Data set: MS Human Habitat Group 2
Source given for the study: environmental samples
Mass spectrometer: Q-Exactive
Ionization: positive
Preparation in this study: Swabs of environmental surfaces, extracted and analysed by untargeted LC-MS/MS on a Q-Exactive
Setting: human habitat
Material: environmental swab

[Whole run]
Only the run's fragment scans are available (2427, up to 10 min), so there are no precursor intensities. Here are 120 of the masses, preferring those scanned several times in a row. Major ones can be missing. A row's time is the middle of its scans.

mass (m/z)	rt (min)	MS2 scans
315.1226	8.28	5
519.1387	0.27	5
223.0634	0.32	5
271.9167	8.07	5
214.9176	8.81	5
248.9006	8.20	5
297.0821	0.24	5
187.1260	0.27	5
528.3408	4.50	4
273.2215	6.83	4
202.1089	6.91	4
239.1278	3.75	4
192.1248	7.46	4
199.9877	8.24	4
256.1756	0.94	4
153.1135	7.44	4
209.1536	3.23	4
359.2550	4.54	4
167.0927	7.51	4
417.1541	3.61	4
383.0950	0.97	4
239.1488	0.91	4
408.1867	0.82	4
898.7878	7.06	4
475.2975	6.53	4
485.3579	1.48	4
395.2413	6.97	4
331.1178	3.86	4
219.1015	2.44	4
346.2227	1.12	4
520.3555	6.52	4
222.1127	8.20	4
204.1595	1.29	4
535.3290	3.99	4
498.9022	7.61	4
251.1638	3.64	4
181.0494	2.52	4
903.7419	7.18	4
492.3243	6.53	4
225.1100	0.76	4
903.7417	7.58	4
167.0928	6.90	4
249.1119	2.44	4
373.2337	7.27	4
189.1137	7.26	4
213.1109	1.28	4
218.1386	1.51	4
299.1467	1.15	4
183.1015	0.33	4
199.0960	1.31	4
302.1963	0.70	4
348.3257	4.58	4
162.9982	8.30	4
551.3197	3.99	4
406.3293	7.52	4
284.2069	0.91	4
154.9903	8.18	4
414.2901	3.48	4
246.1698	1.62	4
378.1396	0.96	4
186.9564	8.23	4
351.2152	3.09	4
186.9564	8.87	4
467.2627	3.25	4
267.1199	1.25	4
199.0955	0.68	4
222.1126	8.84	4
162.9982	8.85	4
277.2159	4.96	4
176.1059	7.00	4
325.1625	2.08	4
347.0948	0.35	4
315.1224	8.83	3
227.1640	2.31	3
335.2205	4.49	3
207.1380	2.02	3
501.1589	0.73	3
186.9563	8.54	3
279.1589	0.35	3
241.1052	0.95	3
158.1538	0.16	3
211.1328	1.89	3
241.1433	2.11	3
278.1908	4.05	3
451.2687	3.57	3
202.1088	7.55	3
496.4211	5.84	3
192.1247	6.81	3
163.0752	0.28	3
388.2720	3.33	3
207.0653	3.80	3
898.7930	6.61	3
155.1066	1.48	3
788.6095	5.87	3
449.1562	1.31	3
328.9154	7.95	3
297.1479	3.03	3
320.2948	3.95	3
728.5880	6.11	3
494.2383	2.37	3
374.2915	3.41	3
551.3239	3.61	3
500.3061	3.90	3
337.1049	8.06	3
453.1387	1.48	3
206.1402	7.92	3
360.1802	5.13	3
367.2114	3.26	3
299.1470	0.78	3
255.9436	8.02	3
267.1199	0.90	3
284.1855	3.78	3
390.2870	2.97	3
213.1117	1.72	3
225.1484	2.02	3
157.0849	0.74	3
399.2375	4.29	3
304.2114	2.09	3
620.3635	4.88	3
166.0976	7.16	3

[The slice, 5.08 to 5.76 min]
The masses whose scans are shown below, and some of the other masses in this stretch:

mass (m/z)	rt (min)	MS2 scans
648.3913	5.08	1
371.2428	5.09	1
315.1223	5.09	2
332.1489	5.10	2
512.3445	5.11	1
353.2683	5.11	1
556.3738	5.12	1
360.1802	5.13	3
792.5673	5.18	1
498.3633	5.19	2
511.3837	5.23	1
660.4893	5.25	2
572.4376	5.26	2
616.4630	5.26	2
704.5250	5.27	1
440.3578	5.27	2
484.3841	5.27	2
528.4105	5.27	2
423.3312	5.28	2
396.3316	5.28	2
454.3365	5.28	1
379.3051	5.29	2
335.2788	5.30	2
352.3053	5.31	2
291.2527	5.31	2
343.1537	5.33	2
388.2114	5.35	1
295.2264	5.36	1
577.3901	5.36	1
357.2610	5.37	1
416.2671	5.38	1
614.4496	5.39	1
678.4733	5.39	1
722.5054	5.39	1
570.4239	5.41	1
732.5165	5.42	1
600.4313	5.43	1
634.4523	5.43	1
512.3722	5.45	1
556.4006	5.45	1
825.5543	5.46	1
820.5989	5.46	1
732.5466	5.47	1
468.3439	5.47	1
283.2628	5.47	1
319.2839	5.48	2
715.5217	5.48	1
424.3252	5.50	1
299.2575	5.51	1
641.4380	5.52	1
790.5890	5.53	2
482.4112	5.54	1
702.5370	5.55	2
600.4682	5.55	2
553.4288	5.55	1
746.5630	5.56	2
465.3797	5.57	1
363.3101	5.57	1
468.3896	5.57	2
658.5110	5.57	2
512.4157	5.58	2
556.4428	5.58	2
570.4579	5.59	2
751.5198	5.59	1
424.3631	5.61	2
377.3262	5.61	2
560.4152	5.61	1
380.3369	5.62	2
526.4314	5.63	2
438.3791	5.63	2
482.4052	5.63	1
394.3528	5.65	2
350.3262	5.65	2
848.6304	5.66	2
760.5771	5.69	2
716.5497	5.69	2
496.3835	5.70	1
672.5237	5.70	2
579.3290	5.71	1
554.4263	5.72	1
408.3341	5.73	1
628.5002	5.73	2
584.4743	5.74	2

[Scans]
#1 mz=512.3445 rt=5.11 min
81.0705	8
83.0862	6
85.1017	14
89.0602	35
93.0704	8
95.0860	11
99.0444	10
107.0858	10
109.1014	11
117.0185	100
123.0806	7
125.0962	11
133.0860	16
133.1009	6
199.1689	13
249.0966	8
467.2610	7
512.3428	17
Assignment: Ion formula probably C24H50NO10+.
Peak assignments: m/z 81.0705 C6H9+ | m/z 83.0862 C6H11+ | m/z 85.1017 C6H13+ | m/z 89.0602 C4H9O2+ | m/z 93.0704 C7H9+ | m/z 95.0860 C7H11+ | m/z 99.0444 C5H7O2+ | m/z 107.0858 C8H11+ | m/z 109.1014 C8H13+ | m/z 117.0185 C4H5O4+ | m/z 133.0860 C6H13O3+ | m/z 133.1009 C10H13+ | m/z 199.1689 C12H23O2+ | m/z 249.0966 C10H17O7+ | m/z 512.3428 C24H50NO10+ (precursor)
Candidates for C24H46O10 [M+NH4]+, with the chance of each: CCCCCCCCCCOCCOCCOCCOCCOCCOCCOC(=O)C(=O)O (in silico), p=0.15 | something else, p=0.85

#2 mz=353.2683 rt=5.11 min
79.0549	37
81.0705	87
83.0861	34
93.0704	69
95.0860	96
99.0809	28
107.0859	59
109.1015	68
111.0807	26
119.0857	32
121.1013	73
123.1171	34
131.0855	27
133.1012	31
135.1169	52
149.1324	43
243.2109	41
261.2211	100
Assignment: A weak lead: MG 18:3, C21H36O4, [M+H]+.
Peak assignments: m/z 79.0549 C6H7+ | m/z 81.0705 C6H9+ | m/z 83.0861 C6H11+ | m/z 93.0704 C7H9+ | m/z 95.0860 C7H11+ | m/z 99.0809 C6H11O+ | m/z 107.0859 C8H11+ | m/z 109.1015 C8H13+ | m/z 111.0807 C7H11O+ | m/z 119.0857 C9H11+ | m/z 121.1013 C9H13+ | m/z 123.1171 C9H15+ | m/z 131.0855 C10H11+ | m/z 133.1012 C10H13+ | m/z 135.1169 C10H15+ | m/z 149.1324 C11H17+ | m/z 243.2109 C18H27+ | m/z 261.2211 C18H29O+ (loss of C3H8O3)

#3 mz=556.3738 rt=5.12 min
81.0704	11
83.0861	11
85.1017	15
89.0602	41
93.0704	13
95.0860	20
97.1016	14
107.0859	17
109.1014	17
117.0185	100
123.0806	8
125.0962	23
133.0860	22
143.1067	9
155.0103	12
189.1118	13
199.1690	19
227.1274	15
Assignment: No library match. Formula: undetermined. By mass alone: 143.1067 C8H15O2+, 133.0860 C6H13O3+, 117.0185 C4H5O4+, 109.1014 C8H13+, 107.0859 C8H11+, 97.1016 C7H13+, 95.0860 C7H11+, 93.0704 C7H9+, 89.0602 C4H9O2+, 85.1017 C6H13+, 83.0861 C6H11+, 81.0704 C6H9+. Possible markers: 133.0860 (polyethylene glycol unit), 89.0602 (polyethylene glycol unit).

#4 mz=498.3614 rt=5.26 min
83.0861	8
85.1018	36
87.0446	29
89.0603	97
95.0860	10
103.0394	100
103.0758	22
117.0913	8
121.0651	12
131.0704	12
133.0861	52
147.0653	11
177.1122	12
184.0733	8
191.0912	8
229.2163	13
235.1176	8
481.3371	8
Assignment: Tentatively CCCCCCCCCCOCCOCCOCCOCCOCCOCCOCC(=O)O or a related isomer (C24H48O9, [M+NH4]+).
Peak assignments: m/z 83.0861 C6H11+ | m/z 85.1018 C6H13+ | m/z 87.0446 C4H7O2+ | m/z 89.0603 C4H9O2+ | m/z 95.0860 C7H11+ | m/z 103.0394 C4H7O3+ | m/z 103.0758 C5H11O2+ | m/z 117.0913 C6H13O2+ | m/z 121.0651 C8H9O+ | m/z 131.0704 C6H11O3+ | m/z 133.0861 C6H13O3+ | m/z 147.0653 C6H11O4+ | m/z 177.1122 C8H17O4+ | m/z 191.0912 C8H15O5+ | m/z 229.2163 C14H29O2+ | m/z 235.1176 C10H19O6+ | m/z 481.3371 C24H49O9+ (loss of NH3)

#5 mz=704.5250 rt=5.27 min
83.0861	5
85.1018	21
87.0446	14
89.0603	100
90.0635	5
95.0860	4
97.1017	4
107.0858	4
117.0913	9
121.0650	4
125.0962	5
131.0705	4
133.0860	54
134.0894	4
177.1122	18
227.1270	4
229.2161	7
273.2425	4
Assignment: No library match. Formula: undetermined. By mass alone: 133.0860 C6H13O3+, 117.0913 C6H13O2+, 89.0603 C4H9O2+, 87.0446 C4H7O2+, 85.1018 C6H13+, 83.0861 C6H11+. Possible markers: 133.0860 (polyethylene glycol unit), 89.0603 (polyethylene glycol unit).

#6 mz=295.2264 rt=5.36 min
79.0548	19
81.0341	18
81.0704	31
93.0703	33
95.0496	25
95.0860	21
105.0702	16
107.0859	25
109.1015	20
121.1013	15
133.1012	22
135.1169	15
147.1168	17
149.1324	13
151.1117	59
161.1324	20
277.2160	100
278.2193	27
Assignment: A weak lead: FA 18:3;O, C18H30O3, [M+H]+.
Peak assignments: m/z 79.0548 C6H7+ | m/z 81.0341 C5H5O+ | m/z 81.0704 C6H9+ | m/z 93.0703 C7H9+ | m/z 95.0496 C6H7O+ | m/z 95.0860 C7H11+ | m/z 105.0702 C8H9+ | m/z 107.0859 C8H11+ | m/z 109.1015 C8H13+ | m/z 121.1013 C9H13+ | m/z 133.1012 C10H13+ | m/z 135.1169 C10H15+ | m/z 147.1168 C11H15+ | m/z 149.1324 C11H17+ | m/z 151.1117 C10H15O+ | m/z 161.1324 C12H17+ | m/z 277.2160 C18H29O2+ (loss of H2O)

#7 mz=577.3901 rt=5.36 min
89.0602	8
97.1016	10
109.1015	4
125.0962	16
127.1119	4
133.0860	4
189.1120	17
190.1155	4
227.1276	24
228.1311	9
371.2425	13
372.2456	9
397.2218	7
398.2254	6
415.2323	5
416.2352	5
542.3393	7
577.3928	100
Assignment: Ion formula probably C28H58NaO10+. Another ion of the same compound would help confirm this.
Peak assignments: m/z 89.0602 C4H9O2+ | m/z 97.1016 C7H13+ | m/z 109.1015 C8H13+ | m/z 127.1119 C8H15O+ | m/z 133.0860 C6H13O3+ | m/z 189.1120 C9H17O4+ | m/z 227.1276 C12H19O4+ | m/z 577.3928 C28H58NaO10+ (precursor)

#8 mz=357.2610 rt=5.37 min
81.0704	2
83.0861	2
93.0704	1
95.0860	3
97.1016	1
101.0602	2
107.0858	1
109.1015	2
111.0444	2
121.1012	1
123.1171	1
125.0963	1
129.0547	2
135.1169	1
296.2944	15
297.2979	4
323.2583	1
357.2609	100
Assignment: Ion formula probably C18H38NaO5+.

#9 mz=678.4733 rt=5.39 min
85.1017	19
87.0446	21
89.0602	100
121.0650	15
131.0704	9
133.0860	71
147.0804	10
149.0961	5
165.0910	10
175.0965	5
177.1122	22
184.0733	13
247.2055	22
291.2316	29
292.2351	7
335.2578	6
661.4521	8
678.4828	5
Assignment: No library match. Formula: undetermined. By mass alone: 149.0961 C10H13O+, 133.0860 C6H13O3+, 131.0704 C6H11O3+, 121.0650 C8H9O+, 89.0602 C4H9O2+, 87.0446 C4H7O2+, 85.1017 C6H13+. Possible markers: 133.0860 (polyethylene glycol unit), 89.0602 (polyethylene glycol unit).

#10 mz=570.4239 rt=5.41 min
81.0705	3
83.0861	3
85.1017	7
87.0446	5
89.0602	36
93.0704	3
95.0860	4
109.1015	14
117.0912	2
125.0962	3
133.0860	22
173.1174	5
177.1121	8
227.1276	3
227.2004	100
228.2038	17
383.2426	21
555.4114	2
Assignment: Tentatively CCCCCCCCCCCC(=O)OCCOCCOCCOCCOCCOCCOCCOCCO or a related isomer (C28H56O10, [M+NH4]+).
Peak assignments: m/z 85.1017 C6H13+ | m/z 87.0446 C4H7O2+ | m/z 89.0602 C4H9O2+ | m/z 109.1015 C8H13+ | m/z 133.0860 C6H13O3+ | m/z 173.1174 C9H17O3+ | m/z 177.1121 C8H17O4+ | m/z 227.2004 C14H27O2+

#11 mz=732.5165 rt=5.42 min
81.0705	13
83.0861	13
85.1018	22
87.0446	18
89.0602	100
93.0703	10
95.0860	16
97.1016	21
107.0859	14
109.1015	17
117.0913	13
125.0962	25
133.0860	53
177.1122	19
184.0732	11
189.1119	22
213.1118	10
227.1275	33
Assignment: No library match. Candidate ion formulas, none certain: C39H75NO9P+, score 0.79. If right, neutral C39H74NO9P, [M+H]+. Under C39H75NO9P+: fragment formulas: 227.1275 C12H19O4+, 213.1118 C11H17O4+, 189.1119 C9H17O4+, 184.0732 C5H15NO4P+, 117.0913 C6H13O2+, 109.1015 C8H13+, 107.0859 C8H11+, 97.1016 C7H13+, 95.0860 C7H11+, 93.0703 C7H9+, 87.0446 C4H7O2+, 85.1018 C6H13+, 83.0861 C6H11+, 81.0705 C6H9+.

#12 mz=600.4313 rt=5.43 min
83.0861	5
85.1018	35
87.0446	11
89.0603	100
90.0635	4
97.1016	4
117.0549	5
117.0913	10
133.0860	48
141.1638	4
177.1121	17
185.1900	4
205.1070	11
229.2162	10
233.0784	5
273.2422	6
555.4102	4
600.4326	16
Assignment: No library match. Candidate ion formulas, none certain: C29H62NO11+, score 0.44. By mass alone: 133.0860 C6H13O3+, 117.0913 C6H13O2+, 89.0603 C4H9O2+, 87.0446 C4H7O2+, 85.1018 C6H13+. Possible markers: 133.0860 (polyethylene glycol unit), 89.0603 (polyethylene glycol unit).

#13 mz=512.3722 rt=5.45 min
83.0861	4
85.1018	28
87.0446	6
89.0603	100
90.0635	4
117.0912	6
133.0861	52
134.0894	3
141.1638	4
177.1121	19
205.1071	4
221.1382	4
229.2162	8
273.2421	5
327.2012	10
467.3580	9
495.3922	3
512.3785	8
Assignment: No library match. Candidate ion formulas, none certain: C25H55NO7P+, score 0.08. By mass alone: 133.0861 C6H13O3+, 117.0912 C6H13O2+, 89.0603 C4H9O2+, 87.0446 C4H7O2+, 85.1018 C6H13+. Possible markers: 133.0861 (polyethylene glycol unit), 89.0603 (polyethylene glycol unit).

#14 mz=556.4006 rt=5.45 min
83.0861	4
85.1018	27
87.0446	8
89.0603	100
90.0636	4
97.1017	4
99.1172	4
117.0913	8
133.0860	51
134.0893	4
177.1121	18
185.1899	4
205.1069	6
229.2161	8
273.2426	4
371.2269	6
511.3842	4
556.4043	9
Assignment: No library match. Formula: undetermined. By mass alone: 133.0860 C6H13O3+, 117.0913 C6H13O2+, 89.0603 C4H9O2+, 87.0446 C4H7O2+, 85.1018 C6H13+. Possible markers: 133.0860 (polyethylene glycol unit), 89.0603 (polyethylene glycol unit).

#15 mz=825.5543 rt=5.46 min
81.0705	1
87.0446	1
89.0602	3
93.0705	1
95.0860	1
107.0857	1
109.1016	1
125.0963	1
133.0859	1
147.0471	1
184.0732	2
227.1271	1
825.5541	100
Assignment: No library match. Formula: undetermined. By mass alone: 133.0859 C6H13O3+, 109.1016 C8H13+, 107.0857 C8H11+, 95.0860 C7H11+, 93.0705 C7H9+, 89.0602 C4H9O2+, 87.0446 C4H7O2+, 81.0705 C6H9+. Possible markers: 133.0859 (polyethylene glycol unit), 89.0602 (polyethylene glycol unit).

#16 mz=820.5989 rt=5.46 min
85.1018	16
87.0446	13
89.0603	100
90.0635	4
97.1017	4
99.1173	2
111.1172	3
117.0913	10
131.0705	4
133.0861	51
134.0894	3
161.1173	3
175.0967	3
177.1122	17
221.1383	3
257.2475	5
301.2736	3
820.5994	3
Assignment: Tentatively CCCCCCCCCCCCOCCOCCOCCOCCOCCOCCOCCOCCOCCOCCOCCOCCOCCOCCO or a related isomer (C40H82O15, [M+NH4]+).
Peak assignments: m/z 85.1018 C6H13+ | m/z 87.0446 C4H7O2+ | m/z 89.0603 C4H9O2+ | m/z 117.0913 C6H13O2+ | m/z 131.0705 C6H11O3+ | m/z 133.0861 C6H13O3+ | m/z 177.1122 C8H17O4+ | m/z 257.2475 C16H33O2+ | m/z 820.5994 C40H86NO15+ (precursor)

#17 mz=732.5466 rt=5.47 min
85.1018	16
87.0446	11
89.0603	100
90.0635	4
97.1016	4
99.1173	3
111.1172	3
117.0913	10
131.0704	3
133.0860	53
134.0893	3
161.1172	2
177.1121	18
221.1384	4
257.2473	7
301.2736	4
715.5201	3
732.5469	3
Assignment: Tentatively CCCCCCCCCCCCOCCOCCOCCOCCOCCOCCOCCOCCOCCOCCOCCOCCO or a related isomer (C36H74O13, [M+NH4]+).
Peak assignments: m/z 85.1018 C6H13+ | m/z 87.0446 C4H7O2+ | m/z 89.0603 C4H9O2+ | m/z 117.0913 C6H13O2+ | m/z 133.0860 C6H13O3+ | m/z 177.1121 C8H17O4+ | m/z 257.2473 C16H33O2+ | m/z 732.5469 C36H78NO13+ (precursor)

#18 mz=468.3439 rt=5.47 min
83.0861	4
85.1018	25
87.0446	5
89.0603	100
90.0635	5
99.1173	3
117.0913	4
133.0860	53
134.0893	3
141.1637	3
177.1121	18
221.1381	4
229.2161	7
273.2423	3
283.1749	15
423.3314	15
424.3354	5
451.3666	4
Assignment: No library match. Candidate ion formulas, none certain: C23H51NO6P+, score 0.38. By mass alone: 133.0860 C6H13O3+, 89.0603 C4H9O2+, 87.0446 C4H7O2+, 85.1018 C6H13+. Possible markers: 133.0860 (polyethylene glycol unit), 89.0603 (polyethylene glycol unit).

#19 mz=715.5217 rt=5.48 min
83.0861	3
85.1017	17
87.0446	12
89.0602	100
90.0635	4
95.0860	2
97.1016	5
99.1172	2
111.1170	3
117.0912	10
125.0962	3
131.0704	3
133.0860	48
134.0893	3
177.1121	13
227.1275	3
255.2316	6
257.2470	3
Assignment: Elutes with scan 17, and the two masses fit one molecule, C36H74O13, as [M+NH4]+ there and [M+H]+ here. So this ion is probably C36H75O13+.
Peak assignments: m/z 85.1017 C6H13+ | m/z 87.0446 C4H7O2+ | m/z 89.0602 C4H9O2+ | m/z 97.1016 C7H13+ | m/z 117.0912 C6H13O2+ | m/z 133.0860 C6H13O3+ | m/z 177.1121 C8H17O4+ | m/z 255.2316 C16H31O2+

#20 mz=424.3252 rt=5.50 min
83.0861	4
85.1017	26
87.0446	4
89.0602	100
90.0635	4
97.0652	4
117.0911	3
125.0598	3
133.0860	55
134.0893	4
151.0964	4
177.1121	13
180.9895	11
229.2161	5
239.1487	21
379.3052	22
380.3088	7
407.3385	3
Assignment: Ion formula probably C21H46NO7+.
Peak assignments: m/z 83.0861 C6H11+ | m/z 85.1017 C6H13+ | m/z 89.0602 C4H9O2+ | m/z 133.0860 C6H13O3+ | m/z 151.0964 C6H15O4+ | m/z 177.1121 C8H17O4+ | m/z 229.2161 C14H29O2+ | m/z 239.1487 C10H23O6+ | m/z 379.3052 C20H43O6+ (loss of CH3NO)
Candidates for C21H42O7 [M+NH4]+, with the chance of each: CCCCCCCCCCOCCOCCOCCOCCOCCOC=O (in silico), p=0.13 | something else, p=0.87

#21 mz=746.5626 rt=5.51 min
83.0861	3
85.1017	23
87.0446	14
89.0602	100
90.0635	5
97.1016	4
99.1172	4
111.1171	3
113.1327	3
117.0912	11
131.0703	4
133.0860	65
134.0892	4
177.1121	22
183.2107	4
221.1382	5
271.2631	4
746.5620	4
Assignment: Tentatively CCCCCCCCCCCCCOCCOCCOCCOCCOCCOCCOCCOCCOCCOCCOCCOCCO or a related isomer (C37H76O13, [M+NH4]+).
Peak assignments: m/z 85.1017 C6H13+ | m/z 87.0446 C4H7O2+ | m/z 89.0602 C4H9O2+ | m/z 97.1016 C7H13+ | m/z 117.0912 C6H13O2+ | m/z 133.0860 C6H13O3+ | m/z 177.1121 C8H17O4+ | m/z 221.1382 C10H21O5+ | m/z 746.5620 C37H80NO13+ (precursor)
Candidates for C37H76O13 [M+NH4]+, with the chance of each: CCCCCCCCCCCCCOCCOCCOCCOCCOCCOCCOCCOCCOCCOCCOCCOCCO, p=0.37 | CC(C)CCCCCCCCCCOCCOCCOCCOCCOCCOCCOCCOCCOCCOCCOCCOCCO, p=0.04 | something else, p=0.59

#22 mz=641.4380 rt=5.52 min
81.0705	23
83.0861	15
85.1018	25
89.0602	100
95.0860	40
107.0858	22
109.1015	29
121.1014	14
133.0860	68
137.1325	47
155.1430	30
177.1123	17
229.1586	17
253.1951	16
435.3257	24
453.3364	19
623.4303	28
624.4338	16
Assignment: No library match. Formula: undetermined. By mass alone: 155.1430 C10H19O+, 137.1325 C10H17+, 133.0860 C6H13O3+, 121.1014 C9H13+, 109.1015 C8H13+, 107.0858 C8H11+, 95.0860 C7H11+, 89.0602 C4H9O2+, 85.1018 C6H13+, 83.0861 C6H11+, 81.0705 C6H9+. Possible markers: 133.0860 (polyethylene glycol unit), 89.0602 (polyethylene glycol unit).

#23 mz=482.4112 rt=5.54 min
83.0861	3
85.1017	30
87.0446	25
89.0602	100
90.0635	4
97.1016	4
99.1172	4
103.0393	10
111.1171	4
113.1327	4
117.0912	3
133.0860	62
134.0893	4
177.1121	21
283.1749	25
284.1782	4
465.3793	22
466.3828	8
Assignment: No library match. Formula: undetermined. By mass alone: 133.0860 C6H13O3+, 103.0393 C4H7O3+, 89.0602 C4H9O2+, 87.0446 C4H7O2+, 85.1017 C6H13+. Possible markers: 133.0860 (polyethylene glycol unit), 89.0602 (polyethylene glycol unit).

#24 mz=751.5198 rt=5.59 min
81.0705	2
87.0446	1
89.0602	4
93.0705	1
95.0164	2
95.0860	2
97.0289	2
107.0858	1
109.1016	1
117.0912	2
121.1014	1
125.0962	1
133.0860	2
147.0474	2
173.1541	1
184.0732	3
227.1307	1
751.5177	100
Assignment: Comes out with scan 21, and the two masses fit one molecule, C37H76O13, as [M+NH4]+ there and [M+Na]+ here. Going by this scan only: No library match. Formula: undetermined. By mass alone: 173.1541 C10H21O2+, 133.0860 C6H13O3+, 121.1014 C9H13+, 117.0912 C6H13O2+, 109.1016 C8H13+, 107.0858 C8H11+, 97.0289 C5H5O2+, 95.0860 C7H11+, 93.0705 C7H9+, 89.0602 C4H9O2+, 87.0446 C4H7O2+, 81.0705 C6H9+. Possible markers: 133.0860 (polyethylene glycol unit), 89.0602 (polyethylene glycol unit).

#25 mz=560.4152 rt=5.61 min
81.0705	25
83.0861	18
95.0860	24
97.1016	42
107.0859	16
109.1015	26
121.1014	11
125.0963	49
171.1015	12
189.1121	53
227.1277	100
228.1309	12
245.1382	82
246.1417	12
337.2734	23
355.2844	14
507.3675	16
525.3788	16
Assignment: Ion formula probably C30H58NO8+.
Peak assignments: m/z 81.0705 C6H9+ | m/z 83.0861 C6H11+ | m/z 95.0860 C7H11+ | m/z 97.1016 C7H13+ | m/z 107.0859 C8H11+ | m/z 109.1015 C8H13+ | m/z 121.1014 C9H13+ | m/z 171.1015 C9H15O3+ | m/z 189.1121 C9H17O4+ | m/z 227.1277 C12H19O4+ | m/z 245.1382 C12H21O5+ | m/z 337.2734 C21H37O3+ | m/z 355.2844 C21H39O4+ | m/z 507.3675 C30H51O6+ (loss of 2 H2O + NH3) | m/z 525.3788 C30H53O7+ (loss of H2O + NH3)

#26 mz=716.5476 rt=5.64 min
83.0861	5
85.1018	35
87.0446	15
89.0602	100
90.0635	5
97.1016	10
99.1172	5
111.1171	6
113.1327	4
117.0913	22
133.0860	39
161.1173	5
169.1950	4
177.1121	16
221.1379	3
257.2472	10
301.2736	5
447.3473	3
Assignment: Tentatively CCCCCCCCCCCCCCOCCOCCOCCOCCOCCOCCOCCOCCOCCOCCOCCO or a related isomer (C36H74O12, [M+NH4]+).
Peak assignments: m/z 83.0861 C6H11+ | m/z 85.1018 C6H13+ | m/z 87.0446 C4H7O2+ | m/z 89.0602 C4H9O2+ | m/z 97.1016 C7H13+ | m/z 99.1172 C7H15+ | m/z 111.1171 C8H15+ | m/z 117.0913 C6H13O2+ | m/z 133.0860 C6H13O3+ | m/z 161.1173 C8H17O3+ | m/z 177.1121 C8H17O4+ | m/z 257.2472 C16H33O2+ | m/z 301.2736 C18H37O3+

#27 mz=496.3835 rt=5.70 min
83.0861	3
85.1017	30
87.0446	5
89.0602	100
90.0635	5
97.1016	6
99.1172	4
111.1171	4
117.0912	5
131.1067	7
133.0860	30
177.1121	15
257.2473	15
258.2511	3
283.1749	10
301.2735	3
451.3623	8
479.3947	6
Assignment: C25H54NO8+; most likely C25H50O8 as [M+NH4]+. No structure assigned.
Peak assignments: m/z 85.1017 C6H13+ | m/z 87.0446 C4H7O2+ | m/z 89.0602 C4H9O2+ | m/z 97.1016 C7H13+ | m/z 99.1172 C7H15+ | m/z 111.1171 C8H15+ | m/z 117.0912 C6H13O2+ | m/z 131.1067 C7H15O2+ | m/z 133.0860 C6H13O3+ | m/z 177.1121 C8H17O4+ | m/z 257.2473 C16H33O2+ | m/z 283.1749 C12H27O7+ | m/z 451.3623 C24H51O7+ (loss of CH3NO)
Candidates for C25H50O8 [M+NH4]+, with the chance of each: CCCCCCCCCCCCOCCOCCOCCOCCOCCOCCOC=O (in silico), p=0.16 | something else, p=0.84

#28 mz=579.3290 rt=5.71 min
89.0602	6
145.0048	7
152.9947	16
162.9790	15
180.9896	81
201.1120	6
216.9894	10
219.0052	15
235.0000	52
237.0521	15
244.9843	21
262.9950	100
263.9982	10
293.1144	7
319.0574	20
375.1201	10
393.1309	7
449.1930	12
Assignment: Ion formula probably C28H52O10P+.
Peak assignments: m/z 89.0602 C4H9O2+ | m/z 145.0048 C5H6O3P+ | m/z 152.9947 C3H6O5P+ | m/z 162.9790 C4H4O5P+ | m/z 180.9896 C4H6O6P+ | m/z 201.1120 C10H17O4+ | m/z 216.9894 C7H6O6P+ | m/z 219.0052 C7H8O6P+ | m/z 235.0000 C7H8O7P+ | m/z 237.0521 C8H14O6P+ | m/z 244.9843 C8H6O7P+ | m/z 262.9950 C8H8O8P+ | m/z 293.1144 C12H22O6P+ | m/z 393.1309 C16H26O9P+ | m/z 449.1930 C20H34O9P+

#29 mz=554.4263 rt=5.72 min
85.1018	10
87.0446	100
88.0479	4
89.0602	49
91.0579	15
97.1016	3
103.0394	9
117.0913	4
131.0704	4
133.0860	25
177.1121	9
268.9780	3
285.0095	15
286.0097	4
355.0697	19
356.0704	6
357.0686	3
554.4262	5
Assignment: C28H60NO9+; most likely C28H56O9 as [M+NH4]+. No structure assigned.
Peak assignments: m/z 85.1018 C6H13+ | m/z 87.0446 C4H7O2+ | m/z 89.0602 C4H9O2+ | m/z 103.0394 C4H7O3+ | m/z 131.0704 C6H11O3+ | m/z 133.0860 C6H13O3+ | m/z 177.1121 C8H17O4+ | m/z 554.4262 C28H60NO9+ (precursor)
Candidates for C28H56O9 [M+NH4]+, with the chance of each: CCCCCCCCCCCCOCCOCCOCCOCCOCCOCCOCCOC(C)=O, p=0.38 | something else, p=0.62

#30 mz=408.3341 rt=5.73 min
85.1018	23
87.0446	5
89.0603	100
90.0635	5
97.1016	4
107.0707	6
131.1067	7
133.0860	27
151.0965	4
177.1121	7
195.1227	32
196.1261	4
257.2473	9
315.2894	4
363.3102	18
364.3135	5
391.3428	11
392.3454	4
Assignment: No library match. Formula: undetermined. By mass alone: 133.0860 C6H13O3+, 131.1067 C7H15O2+, 107.0707 C4H11O3+, 89.0603 C4H9O2+, 85.1018 C6H13+. Possible markers: 133.0860 (polyethylene glycol unit), 89.0603 (polyethylene glycol unit).

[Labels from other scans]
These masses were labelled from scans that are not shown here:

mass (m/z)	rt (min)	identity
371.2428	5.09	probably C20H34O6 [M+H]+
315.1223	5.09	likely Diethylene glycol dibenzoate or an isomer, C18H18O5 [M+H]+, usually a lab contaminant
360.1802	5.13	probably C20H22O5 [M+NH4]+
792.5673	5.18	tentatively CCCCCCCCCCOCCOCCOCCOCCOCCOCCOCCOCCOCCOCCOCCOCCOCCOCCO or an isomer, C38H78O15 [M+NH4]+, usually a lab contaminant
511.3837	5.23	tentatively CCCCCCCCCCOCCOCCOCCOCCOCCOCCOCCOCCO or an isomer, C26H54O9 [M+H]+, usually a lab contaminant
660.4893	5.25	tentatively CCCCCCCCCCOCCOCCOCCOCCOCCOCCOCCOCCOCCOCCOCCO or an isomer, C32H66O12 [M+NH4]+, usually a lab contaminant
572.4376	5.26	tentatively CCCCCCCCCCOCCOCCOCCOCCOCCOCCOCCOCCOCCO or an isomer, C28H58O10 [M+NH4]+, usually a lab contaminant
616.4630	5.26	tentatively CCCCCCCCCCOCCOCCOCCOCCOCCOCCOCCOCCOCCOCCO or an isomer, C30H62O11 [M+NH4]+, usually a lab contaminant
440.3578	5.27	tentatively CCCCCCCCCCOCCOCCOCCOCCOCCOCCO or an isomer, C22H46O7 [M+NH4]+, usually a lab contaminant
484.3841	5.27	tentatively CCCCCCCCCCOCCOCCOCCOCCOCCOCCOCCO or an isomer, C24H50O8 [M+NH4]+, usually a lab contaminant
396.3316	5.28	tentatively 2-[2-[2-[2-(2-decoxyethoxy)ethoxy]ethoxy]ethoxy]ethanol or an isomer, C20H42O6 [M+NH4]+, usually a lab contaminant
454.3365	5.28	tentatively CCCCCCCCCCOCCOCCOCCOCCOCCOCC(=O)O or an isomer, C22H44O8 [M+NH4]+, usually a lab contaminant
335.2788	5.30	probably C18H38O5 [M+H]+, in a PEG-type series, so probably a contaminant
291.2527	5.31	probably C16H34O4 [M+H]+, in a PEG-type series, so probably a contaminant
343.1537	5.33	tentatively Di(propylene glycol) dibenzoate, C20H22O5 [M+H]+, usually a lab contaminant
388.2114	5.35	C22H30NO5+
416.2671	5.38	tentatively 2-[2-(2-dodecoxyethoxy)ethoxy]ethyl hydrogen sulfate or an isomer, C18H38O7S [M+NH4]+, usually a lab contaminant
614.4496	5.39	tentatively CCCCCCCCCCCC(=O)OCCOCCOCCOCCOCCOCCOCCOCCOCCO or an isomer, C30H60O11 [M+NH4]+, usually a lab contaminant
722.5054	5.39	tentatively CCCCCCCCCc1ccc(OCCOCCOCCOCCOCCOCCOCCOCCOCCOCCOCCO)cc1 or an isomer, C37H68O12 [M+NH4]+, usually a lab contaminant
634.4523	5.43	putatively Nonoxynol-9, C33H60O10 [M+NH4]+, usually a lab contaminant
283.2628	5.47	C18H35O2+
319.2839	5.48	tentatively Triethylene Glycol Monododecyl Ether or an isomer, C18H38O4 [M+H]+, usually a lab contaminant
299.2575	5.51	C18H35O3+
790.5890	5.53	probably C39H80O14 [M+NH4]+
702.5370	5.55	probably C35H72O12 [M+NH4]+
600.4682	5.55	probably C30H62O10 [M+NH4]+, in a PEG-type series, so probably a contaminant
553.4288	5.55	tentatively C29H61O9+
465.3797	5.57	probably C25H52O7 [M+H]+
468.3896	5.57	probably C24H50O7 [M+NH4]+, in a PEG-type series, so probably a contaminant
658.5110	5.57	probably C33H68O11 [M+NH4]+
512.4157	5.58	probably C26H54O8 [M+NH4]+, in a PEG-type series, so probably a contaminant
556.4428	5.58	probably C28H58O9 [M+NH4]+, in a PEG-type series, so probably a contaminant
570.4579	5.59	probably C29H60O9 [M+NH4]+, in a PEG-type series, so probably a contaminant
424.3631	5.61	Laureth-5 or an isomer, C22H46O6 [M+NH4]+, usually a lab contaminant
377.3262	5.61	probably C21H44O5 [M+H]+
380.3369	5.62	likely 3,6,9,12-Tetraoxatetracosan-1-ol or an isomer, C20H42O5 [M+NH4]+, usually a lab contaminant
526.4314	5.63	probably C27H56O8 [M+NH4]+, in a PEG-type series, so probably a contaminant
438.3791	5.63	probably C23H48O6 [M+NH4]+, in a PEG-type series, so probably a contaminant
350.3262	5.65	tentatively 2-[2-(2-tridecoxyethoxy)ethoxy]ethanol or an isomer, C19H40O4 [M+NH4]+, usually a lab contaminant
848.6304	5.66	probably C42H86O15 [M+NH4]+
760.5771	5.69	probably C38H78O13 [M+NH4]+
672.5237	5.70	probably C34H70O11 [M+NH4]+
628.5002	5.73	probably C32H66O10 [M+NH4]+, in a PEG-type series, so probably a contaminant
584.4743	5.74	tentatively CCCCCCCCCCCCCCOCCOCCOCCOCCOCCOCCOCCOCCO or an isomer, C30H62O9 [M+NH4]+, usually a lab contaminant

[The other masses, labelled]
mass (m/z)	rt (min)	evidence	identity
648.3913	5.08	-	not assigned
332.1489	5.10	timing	probably [M+NH4]+ of the molecule that gives 315.1223 (likely Diethylene glycol dibenzoate or an isomer), usually a lab contaminant
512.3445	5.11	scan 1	tentatively C24H50NO10+
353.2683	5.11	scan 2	tentatively MG 18:3, C21H36O4 [M+H]+
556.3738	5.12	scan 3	not assigned
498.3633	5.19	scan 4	tentatively CCCCCCCCCCOCCOCCOCCOCCOCCOCCOCC(=O)O or an isomer, C24H48O9 [M+NH4]+, usually a lab contaminant
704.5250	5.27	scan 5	not assigned
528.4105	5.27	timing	probably [M+NH4]+ of the molecule that gives 511.3837 (tentatively CCCCCCCCCCOCCOCCOCCOCCOCCOCCOCCOCCO or an isomer), usually a lab contaminant
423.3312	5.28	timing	probably [M+H]+ of the molecule that gives 440.3578 (tentatively CCCCCCCCCCOCCOCCOCCOCCOCCOCCO or an isomer), usually a lab contaminant
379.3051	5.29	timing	probably [M+H]+ of the molecule that gives 396.3316 (C20H42O6), usually a lab contaminant
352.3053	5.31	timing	probably [M+NH4]+ of the molecule that gives 335.2788 (C18H38O5), in a PEG-type series, so probably a contaminant
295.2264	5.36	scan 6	tentatively FA 18:3;O, C18H30O3 [M+H]+
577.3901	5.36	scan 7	tentatively C28H58NaO10+
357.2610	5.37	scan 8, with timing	probably [M+Na]+ of the molecule that gives 335.2788 (C18H38O5), in a PEG-type series, so probably a contaminant
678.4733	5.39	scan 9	not assigned
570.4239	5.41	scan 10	tentatively CCCCCCCCCCCC(=O)OCCOCCOCCOCCOCCOCCOCCOCCO or an isomer, C28H56O10 [M+NH4]+, usually a lab contaminant
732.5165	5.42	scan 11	not assigned
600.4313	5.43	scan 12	not assigned
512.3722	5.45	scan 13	not assigned
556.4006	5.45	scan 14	not assigned
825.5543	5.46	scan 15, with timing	probably [M+Na]+ of the molecule that gives 820.5989 (C40H82O15), usually a lab contaminant
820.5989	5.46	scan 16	tentatively CCCCCCCCCCCCOCCOCCOCCOCCOCCOCCOCCOCCOCCOCCOCCOCCOCCOCCO or an isomer, C40H82O15 [M+NH4]+, usually a lab contaminant
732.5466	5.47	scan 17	tentatively CCCCCCCCCCCCOCCOCCOCCOCCOCCOCCOCCOCCOCCOCCOCCOCCO or an isomer, C36H74O13 [M+NH4]+, usually a lab contaminant
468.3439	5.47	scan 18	not assigned
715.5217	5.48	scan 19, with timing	probably [M+H]+ of the molecule that gives 732.5466 (C36H74O13), usually a lab contaminant
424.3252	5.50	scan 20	tentatively C21H46NO7+
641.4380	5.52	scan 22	not assigned
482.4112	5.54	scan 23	not assigned
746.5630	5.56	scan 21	tentatively CCCCCCCCCCCCCOCCOCCOCCOCCOCCOCCOCCOCCOCCOCCOCCOCCO or an isomer, C37H76O13 [M+NH4]+, usually a lab contaminant
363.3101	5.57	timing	probably [M+H]+ of the molecule that gives 380.3369 (likely 3,6,9,12-Tetraoxatetracosan-1-ol or an isomer), usually a lab contaminant
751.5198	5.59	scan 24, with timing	probably [M+Na]+ of the molecule that gives 746.5630 (C37H76O13), usually a lab contaminant
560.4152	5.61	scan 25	tentatively C30H58NO8+
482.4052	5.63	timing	probably [M+NH4]+ of the molecule that gives 465.3797 (C25H52O7)
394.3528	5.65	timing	probably [M+NH4]+ of the molecule that gives 377.3262 (C21H44O5)
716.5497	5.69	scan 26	tentatively CCCCCCCCCCCCCCOCCOCCOCCOCCOCCOCCOCCOCCOCCOCCOCCO or an isomer, C36H74O12 [M+NH4]+, usually a lab contaminant
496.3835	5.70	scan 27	probably C25H50O8 [M+NH4]+
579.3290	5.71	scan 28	tentatively C28H52O10P+
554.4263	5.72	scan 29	probably C28H56O9 [M+NH4]+
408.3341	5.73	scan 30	not assigned

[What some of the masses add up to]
- At 5.09 min, 2 masses probably come from one molecule, likely Diethylene glycol dibenzoate or an isomer (C18H18O5), usually a lab contaminant: 315.1223 [M+H]+ and 332.1489 [M+NH4]+.
- At 5.23 min, 2 masses probably come from one molecule, tentatively CCCCCCCCCCOCCOCCOCCOCCOCCOCCOCCOCCO or an isomer (C26H54O9), usually a lab contaminant: 511.3837 [M+H]+ and 528.4105 [M+NH4]+.
- At 5.27 min, 2 masses probably come from one molecule, tentatively CCCCCCCCCCOCCOCCOCCOCCOCCOCCO or an isomer (C22H46O7), usually a lab contaminant: 440.3578 [M+NH4]+ and 423.3312 [M+H]+.
- At 5.28 min, 2 masses probably come from one molecule, tentatively 2-[2-[2-[2-(2-decoxyethoxy)ethoxy]ethoxy]ethoxy]ethanol or an isomer (C20H42O6), usually a lab contaminant: 396.3316 [M+NH4]+ and 379.3051 [M+H]+.
- At 5.30 min, 3 masses probably come from one molecule, C18H38O5, in a PEG-type series, so probably a contaminant: 335.2788 [M+H]+, 357.2610 [M+Na]+ and 352.3053 [M+NH4]+.
- At 5.46 min, 2 masses probably come from one molecule, tentatively CCCCCCCCCCCCOCCOCCOCCOCCOCCOCCOCCOCCOCCOCCOCCOCCOCCOCCO or an isomer (C40H82O15), usually a lab contaminant: 820.5989 [M+NH4]+ and 825.5543 [M+Na]+.
- At 5.47 min, 2 masses probably come from one molecule, tentatively CCCCCCCCCCCCOCCOCCOCCOCCOCCOCCOCCOCCOCCOCCOCCOCCO or an isomer (C36H74O13), usually a lab contaminant: 732.5466 [M+NH4]+ and 715.5217 [M+H]+.
- At 5.56 min, 2 masses probably come from one molecule, tentatively CCCCCCCCCCCCCOCCOCCOCCOCCOCCOCCOCCOCCOCCOCCOCCOCCO or an isomer (C37H76O13), usually a lab contaminant: 746.5630 [M+NH4]+ and 751.5198 [M+Na]+.
- At 5.57 min, 2 masses probably come from one molecule, C25H52O7: 465.3797 [M+H]+ and 482.4052 [M+NH4]+.
- At 5.61 min, 2 masses probably come from one molecule, C21H44O5: 377.3262 [M+H]+ and 394.3528 [M+NH4]+.
- At 5.62 min, 2 masses probably come from one molecule, likely 3,6,9,12-Tetraoxatetracosan-1-ol or an isomer (C20H42O5), usually a lab contaminant: 380.3369 [M+NH4]+ and 363.3101 [M+H]+.